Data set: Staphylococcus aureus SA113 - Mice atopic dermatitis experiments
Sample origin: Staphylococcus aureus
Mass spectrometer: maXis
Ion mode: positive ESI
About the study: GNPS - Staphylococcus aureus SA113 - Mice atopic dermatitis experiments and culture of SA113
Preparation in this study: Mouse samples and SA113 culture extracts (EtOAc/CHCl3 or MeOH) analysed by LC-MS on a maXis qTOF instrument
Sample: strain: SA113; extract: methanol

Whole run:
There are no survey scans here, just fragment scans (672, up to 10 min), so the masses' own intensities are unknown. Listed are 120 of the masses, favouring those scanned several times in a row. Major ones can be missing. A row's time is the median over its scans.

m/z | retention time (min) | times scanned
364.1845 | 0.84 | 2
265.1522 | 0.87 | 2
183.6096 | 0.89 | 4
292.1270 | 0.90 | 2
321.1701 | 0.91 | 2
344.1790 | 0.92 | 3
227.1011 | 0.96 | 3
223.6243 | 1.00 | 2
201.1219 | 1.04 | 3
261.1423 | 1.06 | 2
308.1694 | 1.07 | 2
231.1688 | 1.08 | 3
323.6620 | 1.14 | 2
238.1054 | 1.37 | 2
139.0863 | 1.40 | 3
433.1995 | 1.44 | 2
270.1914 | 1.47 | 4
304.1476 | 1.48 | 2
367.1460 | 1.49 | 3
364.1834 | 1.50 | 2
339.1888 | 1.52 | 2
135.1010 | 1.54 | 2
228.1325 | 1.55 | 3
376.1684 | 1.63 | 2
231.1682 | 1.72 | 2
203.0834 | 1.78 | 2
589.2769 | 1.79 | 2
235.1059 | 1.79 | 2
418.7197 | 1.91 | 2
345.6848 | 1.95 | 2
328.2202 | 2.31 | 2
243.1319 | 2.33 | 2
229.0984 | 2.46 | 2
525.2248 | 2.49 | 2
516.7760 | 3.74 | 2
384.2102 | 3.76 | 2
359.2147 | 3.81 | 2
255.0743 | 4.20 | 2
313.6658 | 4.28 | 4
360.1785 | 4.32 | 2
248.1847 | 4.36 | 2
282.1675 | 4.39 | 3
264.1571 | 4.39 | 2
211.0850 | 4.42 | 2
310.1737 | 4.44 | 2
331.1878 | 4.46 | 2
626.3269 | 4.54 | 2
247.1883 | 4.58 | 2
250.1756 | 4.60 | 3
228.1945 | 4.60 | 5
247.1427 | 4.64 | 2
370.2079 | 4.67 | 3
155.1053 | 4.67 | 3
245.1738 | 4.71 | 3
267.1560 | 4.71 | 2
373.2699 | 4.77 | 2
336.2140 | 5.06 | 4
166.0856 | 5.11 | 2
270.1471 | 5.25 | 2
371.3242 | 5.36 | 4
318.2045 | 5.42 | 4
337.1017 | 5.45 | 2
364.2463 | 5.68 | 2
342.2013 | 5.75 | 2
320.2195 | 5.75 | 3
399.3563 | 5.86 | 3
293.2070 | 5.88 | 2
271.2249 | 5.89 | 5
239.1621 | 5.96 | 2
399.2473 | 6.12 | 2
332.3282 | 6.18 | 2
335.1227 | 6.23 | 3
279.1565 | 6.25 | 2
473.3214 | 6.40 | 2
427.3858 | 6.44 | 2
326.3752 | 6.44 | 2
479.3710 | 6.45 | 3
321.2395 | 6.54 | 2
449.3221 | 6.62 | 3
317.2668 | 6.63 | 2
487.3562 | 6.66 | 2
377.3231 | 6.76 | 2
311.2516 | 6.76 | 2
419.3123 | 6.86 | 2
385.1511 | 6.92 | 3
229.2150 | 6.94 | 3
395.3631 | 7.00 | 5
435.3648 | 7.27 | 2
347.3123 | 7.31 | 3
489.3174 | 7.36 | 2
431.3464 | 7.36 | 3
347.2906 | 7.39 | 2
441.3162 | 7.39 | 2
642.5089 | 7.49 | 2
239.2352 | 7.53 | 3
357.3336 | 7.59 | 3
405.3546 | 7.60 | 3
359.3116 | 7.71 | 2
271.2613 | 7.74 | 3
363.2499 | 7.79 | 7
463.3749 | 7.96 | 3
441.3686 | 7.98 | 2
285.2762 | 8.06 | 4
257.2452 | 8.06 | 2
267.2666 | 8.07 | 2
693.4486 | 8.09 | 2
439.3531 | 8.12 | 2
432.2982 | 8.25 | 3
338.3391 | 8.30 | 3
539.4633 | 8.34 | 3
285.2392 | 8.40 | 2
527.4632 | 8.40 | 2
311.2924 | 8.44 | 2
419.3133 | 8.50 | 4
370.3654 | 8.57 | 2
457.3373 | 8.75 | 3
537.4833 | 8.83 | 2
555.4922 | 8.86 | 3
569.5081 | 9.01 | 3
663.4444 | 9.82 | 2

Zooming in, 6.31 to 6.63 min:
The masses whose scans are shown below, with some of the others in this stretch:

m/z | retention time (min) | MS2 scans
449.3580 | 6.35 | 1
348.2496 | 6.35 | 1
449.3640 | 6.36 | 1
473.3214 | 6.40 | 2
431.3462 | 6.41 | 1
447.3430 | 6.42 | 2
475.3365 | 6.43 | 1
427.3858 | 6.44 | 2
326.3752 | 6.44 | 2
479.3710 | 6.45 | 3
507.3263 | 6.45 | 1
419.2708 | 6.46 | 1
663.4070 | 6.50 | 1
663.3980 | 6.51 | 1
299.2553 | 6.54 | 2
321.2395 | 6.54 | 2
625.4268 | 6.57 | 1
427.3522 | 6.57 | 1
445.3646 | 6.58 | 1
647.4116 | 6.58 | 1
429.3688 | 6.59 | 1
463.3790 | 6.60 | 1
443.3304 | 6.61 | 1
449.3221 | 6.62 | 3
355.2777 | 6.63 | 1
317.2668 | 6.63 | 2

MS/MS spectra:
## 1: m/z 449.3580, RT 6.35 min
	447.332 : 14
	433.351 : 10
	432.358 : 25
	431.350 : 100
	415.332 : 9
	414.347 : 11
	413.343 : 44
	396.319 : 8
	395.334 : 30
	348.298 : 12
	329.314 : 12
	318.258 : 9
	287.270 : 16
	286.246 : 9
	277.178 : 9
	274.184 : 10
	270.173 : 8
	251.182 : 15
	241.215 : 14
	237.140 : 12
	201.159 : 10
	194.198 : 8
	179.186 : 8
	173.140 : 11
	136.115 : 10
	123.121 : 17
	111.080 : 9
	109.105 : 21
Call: Ion formula probably C28H49O4+. Confidence 0.66.
Peak assignments: 431.350: C28H47O3+ (loss of H2O); 413.343: C28H45O2+ (loss of 2 H2O); 395.334: C28H43O+ (loss of 3 H2O); 277.178: C17H25O3+; 241.215: C15H29O2+; 111.080: C7H11O+

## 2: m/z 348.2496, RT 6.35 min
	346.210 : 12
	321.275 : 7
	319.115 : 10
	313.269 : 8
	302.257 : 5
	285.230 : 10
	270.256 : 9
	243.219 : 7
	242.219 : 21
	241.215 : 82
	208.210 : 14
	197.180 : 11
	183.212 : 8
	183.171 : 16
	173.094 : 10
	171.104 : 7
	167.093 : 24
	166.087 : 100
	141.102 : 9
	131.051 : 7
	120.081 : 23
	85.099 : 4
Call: Ion formula probably C21H34NO3+. Confidence 0.79. Class: Carboxylic acids and derivatives.
Peak assignments: 241.215: C15H29O2+; 183.212: C13H27+; 171.104: C9H15O3+; 166.087: C9H12NO2+; 120.081: C8H10N+

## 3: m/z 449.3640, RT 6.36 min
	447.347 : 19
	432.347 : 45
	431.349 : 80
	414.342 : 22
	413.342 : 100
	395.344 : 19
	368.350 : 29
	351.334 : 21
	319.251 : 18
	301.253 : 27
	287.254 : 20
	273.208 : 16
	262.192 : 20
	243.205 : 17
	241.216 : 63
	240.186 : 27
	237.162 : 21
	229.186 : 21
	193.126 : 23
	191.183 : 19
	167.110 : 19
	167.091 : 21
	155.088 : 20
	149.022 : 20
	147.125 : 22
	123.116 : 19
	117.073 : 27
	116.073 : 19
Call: Ion formula probably C25H50N2NaO3+. Another ion of the same compound would help confirm this.

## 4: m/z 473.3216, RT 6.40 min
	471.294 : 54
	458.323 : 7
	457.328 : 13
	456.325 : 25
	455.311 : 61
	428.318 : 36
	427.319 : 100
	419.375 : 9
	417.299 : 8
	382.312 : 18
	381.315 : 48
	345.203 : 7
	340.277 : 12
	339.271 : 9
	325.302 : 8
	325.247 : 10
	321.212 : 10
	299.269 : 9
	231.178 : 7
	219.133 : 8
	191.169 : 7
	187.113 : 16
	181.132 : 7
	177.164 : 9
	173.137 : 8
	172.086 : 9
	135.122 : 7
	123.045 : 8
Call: Ion formula probably C29H45O5+. Confidence 0.61.
Peak assignments: 427.319: C28H43O3+ (loss of CH2O2); 417.299: C26H41O4+ (loss of C3H4O); 381.315: C27H41O+ (loss of C2H4O4); 345.203: C21H29O4+; 339.271: C24H35O+; 187.113: C13H15O+; 177.164: C13H21+; 123.045: C7H7O2+

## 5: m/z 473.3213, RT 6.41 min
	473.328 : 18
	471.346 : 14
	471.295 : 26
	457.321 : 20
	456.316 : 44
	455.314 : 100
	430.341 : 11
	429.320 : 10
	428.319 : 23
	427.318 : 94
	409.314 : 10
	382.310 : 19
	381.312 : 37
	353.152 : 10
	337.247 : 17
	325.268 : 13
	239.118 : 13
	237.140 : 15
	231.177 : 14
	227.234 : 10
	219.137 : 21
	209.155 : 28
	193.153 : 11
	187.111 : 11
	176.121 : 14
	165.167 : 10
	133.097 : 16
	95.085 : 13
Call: Ion formula probably C29H45O5+. Confidence 0.61.
Peak assignments: 473.328: precursor; 455.314: C29H43O4+ (loss of H2O); 427.318: C28H43O3+ (loss of CH2O2); 409.314: C28H41O2+ (loss of CH2O2 + H2O); 381.312: C27H41O+ (loss of C2H4O4); 231.177: C16H23O+; 219.137: C14H19O2+; 209.155: C13H21O2+; 187.111: C13H15O+; 95.085: C7H11+

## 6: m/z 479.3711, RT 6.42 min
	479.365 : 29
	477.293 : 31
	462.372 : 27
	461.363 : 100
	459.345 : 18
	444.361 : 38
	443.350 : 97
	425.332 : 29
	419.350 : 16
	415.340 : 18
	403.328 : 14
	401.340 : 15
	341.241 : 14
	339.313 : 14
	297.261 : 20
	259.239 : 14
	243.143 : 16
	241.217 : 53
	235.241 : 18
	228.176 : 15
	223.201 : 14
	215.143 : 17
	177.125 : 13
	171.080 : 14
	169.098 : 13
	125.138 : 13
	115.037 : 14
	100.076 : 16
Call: Ion formula probably C29H51O5+. Confidence 0.82.
Peak assignments: 461.363: C29H49O4+ (loss of H2O); 443.350: C29H47O3+ (loss of 2 H2O); 419.350: C27H47O3+ (loss of C2H4O2); 415.340: C24H47O5+ (loss of C5H4); 401.340: C27H45O2+ (loss of C2H6O3); 241.217: C15H29O2+; 235.241: C17H31+; 215.143: C15H19O+; 171.080: C12H11O+

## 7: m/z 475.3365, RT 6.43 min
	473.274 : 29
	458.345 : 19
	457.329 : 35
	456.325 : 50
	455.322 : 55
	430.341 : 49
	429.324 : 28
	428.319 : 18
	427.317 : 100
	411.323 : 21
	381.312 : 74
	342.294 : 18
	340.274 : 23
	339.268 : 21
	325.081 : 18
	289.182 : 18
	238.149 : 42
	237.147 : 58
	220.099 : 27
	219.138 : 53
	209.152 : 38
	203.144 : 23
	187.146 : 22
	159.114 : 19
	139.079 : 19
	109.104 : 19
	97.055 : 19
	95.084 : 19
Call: Losses from the precursor: H2O to 457.329, CH2O2 + H2O to 411.323. Ranked ion formulas (unconfirmed): C24H47N2O7+, score 0.30.

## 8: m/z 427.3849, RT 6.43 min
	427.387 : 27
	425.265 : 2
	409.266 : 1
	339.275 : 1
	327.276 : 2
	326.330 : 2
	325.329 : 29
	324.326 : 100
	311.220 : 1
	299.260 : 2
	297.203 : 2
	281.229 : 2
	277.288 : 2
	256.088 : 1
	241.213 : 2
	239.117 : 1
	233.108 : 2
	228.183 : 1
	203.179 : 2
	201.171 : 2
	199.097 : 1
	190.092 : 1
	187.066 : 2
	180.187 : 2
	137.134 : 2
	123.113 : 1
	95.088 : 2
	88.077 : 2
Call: Tentatively carboxymethyl-dimethyl-[3-(octadecanoylamino)propyl]azanium, CCCCCCCCCCCCCCCCCC(=O)NCCC[N+](C)(C)CC(=O)[O-] or a related isomer (C25H50N2O3, [M+H]+). Confidence 0.66.
Peak assignments: 427.387: precursor; 324.326: C21H42NO+

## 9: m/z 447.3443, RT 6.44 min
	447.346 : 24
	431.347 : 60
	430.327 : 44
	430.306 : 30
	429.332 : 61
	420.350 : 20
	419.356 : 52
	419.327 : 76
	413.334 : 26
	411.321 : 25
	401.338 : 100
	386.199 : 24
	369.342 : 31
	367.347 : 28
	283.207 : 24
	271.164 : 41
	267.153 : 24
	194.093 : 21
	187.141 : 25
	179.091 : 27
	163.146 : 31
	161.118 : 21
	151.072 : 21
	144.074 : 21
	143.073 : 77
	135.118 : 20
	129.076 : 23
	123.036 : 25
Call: Losses from the precursor: CO to 419.356. Fragments with one fitting formula: 135.118 C10H15+. Ranked ion formulas (unconfirmed): C23H47N2O6+, score 0.11.

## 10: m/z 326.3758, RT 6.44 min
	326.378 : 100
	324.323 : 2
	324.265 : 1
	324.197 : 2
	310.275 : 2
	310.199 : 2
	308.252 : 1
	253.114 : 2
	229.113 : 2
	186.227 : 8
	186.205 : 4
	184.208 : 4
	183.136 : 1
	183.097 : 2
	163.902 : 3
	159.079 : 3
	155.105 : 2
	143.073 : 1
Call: Ion formula probably C22H48N+.

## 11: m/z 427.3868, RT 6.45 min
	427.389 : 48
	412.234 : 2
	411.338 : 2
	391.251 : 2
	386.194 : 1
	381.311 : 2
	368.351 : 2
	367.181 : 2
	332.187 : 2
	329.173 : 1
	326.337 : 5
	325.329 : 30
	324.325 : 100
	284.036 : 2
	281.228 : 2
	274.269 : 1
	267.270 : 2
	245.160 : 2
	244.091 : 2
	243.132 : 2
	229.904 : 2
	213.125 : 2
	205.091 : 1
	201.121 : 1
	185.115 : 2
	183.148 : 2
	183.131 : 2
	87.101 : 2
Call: Ranked ion formulas (unconfirmed): C25H51N2O3+, score 0.24.

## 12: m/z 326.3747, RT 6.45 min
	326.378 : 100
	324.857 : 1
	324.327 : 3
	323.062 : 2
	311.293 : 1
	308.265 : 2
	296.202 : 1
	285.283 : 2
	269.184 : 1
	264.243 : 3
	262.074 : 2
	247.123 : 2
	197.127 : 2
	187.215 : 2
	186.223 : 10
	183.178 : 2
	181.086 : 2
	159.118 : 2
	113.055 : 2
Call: Tentatively Didecyl-dimethylammonium, CCCCCCCCCC[N+](C)(C)CCCCCCCCCC or a related isomer (C22H48N, [M]+).

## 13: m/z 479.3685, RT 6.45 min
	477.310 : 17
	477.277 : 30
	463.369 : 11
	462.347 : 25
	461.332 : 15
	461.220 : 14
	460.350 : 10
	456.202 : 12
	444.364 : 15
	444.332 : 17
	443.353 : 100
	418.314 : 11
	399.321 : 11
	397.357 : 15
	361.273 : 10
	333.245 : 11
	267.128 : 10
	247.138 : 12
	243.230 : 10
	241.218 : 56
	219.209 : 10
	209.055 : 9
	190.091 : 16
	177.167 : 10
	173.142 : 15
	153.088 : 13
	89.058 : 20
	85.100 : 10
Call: Ion formula probably C29H51O5+.

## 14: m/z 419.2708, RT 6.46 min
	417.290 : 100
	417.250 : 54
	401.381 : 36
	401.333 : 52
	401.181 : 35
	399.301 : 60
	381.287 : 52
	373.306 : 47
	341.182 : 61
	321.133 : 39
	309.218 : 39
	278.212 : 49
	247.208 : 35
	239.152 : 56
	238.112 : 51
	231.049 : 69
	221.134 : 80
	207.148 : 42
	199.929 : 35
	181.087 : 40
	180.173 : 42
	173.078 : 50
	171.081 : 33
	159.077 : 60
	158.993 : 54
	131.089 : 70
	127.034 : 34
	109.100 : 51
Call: Ion formula probably C23H40NaO5+. Another ion of the same compound would help confirm this.

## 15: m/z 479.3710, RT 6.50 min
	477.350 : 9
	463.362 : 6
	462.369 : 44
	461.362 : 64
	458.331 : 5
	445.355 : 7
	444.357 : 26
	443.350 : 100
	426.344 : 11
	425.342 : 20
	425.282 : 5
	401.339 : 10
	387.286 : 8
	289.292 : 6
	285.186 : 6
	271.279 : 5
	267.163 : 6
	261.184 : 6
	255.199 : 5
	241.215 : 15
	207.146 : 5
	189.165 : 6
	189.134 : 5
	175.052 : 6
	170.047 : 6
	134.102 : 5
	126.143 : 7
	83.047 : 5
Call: Ion formula probably C29H51O5+. Confidence 0.85. Class: Steroids and steroid derivatives.
Peak assignments: 461.362: C29H49O4+ (loss of H2O); 443.350: C29H47O3+ (loss of 2 H2O); 425.342: C29H45O2+ (loss of 3 H2O); 401.339: C27H45O2+ (loss of C2H6O3); 289.292: C21H37+; 261.184: C17H25O2+; 255.199: C15H27O3+; 241.215: C15H29O2+; 189.165: C14H21+

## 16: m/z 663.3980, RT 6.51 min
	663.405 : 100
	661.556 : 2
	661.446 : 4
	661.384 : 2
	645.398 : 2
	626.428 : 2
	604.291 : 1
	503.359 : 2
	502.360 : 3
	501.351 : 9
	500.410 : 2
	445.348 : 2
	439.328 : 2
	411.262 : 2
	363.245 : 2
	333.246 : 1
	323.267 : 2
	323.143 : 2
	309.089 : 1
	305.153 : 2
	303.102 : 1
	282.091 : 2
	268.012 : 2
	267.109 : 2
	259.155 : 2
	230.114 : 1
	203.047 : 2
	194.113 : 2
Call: Losses from the precursor: H2O to 645.398, C6H10O5 to 501.351.

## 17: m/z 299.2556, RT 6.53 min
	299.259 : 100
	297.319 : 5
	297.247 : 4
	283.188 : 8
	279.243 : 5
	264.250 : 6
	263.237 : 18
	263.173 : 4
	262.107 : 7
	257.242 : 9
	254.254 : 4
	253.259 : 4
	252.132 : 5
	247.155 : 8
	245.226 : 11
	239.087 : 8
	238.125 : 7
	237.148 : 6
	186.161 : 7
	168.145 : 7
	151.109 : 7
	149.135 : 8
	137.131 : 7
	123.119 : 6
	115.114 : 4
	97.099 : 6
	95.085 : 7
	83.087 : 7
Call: C18H35O3+; most likely C18H34O3 as [M+H]+. No structure assigned.

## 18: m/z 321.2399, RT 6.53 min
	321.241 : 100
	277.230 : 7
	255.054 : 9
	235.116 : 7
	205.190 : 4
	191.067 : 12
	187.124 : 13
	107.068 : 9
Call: Comes out with scan 17, and the two masses fit one molecule, C18H34O3, as [M+H]+ there and [M+Na]+ here. So this ion is probably C18H34NaO3+.

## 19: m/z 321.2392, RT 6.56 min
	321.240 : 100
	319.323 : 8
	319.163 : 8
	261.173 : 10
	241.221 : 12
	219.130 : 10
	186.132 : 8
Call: Comes out with scan 17, and the two masses fit one molecule, C18H34O3, as [M+H]+ there and [M+Na]+ here. So this ion is probably C18H34NaO3+.

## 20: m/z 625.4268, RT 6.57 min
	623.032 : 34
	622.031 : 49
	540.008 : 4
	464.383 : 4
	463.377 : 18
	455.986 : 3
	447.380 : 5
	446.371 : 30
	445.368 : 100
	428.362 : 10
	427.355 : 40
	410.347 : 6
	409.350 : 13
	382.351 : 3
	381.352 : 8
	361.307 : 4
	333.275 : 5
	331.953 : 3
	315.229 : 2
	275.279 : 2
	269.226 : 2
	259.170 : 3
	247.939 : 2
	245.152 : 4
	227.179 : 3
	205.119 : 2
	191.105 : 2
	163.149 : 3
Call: Losses from the precursor: C6H10O5 to 463.377, C6H12O6 to 445.368.

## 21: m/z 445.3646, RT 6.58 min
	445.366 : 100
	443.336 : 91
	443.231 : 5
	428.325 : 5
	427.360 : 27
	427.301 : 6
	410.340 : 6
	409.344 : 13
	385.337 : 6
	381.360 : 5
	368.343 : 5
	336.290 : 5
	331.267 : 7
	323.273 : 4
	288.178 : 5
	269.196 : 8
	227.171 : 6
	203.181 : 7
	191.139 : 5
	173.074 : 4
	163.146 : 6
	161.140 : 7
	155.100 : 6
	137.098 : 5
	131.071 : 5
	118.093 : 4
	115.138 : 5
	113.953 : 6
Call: Ion formula probably C29H49O3+.

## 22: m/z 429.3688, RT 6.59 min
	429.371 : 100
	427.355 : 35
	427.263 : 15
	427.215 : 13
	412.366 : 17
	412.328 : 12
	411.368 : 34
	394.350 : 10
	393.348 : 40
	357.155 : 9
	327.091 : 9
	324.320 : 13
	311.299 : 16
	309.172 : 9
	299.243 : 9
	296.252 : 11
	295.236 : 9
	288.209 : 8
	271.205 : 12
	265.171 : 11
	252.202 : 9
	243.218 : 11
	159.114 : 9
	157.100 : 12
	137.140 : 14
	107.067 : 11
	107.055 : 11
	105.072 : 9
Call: Ion formula probably C29H49O2+.

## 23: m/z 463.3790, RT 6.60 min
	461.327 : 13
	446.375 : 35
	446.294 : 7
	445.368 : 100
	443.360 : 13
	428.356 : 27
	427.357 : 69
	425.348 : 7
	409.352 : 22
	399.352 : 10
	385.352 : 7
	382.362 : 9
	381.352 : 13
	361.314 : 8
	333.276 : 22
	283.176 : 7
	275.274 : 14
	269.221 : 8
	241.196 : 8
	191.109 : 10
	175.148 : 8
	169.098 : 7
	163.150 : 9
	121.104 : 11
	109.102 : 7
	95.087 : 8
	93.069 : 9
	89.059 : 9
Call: Losses from the precursor: 3 H2O to 409.352. Ranked ion formulas (unconfirmed): C29H51O4+, score 0.67. If C29H51O4+: assigned ions: 445.368 C29H49O3+, 427.357 C29H47O2+, 381.352 C28H45+, 361.314 C24H41O2+, 333.276 C22H37O2+, 275.274 C20H35+, 241.196 C18H25+, 175.148 C13H19+, 163.150 C12H19+, 109.102 C8H13+, 95.087 C7H11+, 93.069 C7H9+.

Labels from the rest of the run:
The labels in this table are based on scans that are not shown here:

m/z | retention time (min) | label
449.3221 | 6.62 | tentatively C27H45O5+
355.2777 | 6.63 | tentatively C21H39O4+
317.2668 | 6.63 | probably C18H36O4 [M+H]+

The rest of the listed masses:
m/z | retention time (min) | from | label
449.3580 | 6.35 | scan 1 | tentatively C28H49O4+
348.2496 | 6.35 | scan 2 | tentatively C21H34NO3+
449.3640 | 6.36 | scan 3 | tentatively C25H50N2NaO3+
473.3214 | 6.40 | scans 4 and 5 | tentatively C29H45O5+
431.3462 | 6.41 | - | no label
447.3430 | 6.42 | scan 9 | no label
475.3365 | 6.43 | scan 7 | no label
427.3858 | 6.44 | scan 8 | tentatively carboxymethyl-dimethyl-[3-(octadecanoylamino)propyl]azanium or an isomer, C25H50N2O3 [M+H]+, usually a lab contaminant
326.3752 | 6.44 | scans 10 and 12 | tentatively Didecyl-dimethylammonium or an isomer, C22H48N [M]+, usually a lab contaminant
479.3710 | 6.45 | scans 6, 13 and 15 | tentatively C29H51O5+
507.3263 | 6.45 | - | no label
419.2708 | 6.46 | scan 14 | tentatively C23H40NaO5+
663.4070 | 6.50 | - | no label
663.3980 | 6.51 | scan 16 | no label
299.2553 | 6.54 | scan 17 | probably C18H34O3 [M+H]+
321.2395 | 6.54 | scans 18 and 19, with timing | probably [M+Na]+ of the molecule that gives 299.2553 (C18H34O3)
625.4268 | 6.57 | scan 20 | no label
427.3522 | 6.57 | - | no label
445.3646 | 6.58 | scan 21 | tentatively C29H49O3+
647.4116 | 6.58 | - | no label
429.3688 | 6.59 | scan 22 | tentatively C29H49O2+
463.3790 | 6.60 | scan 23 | no label
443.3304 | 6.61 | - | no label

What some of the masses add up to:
- At 6.54 min, 2 masses probably come from one molecule, C18H34O3: 299.2553 [M+H]+ and 321.2395 [M+Na]+.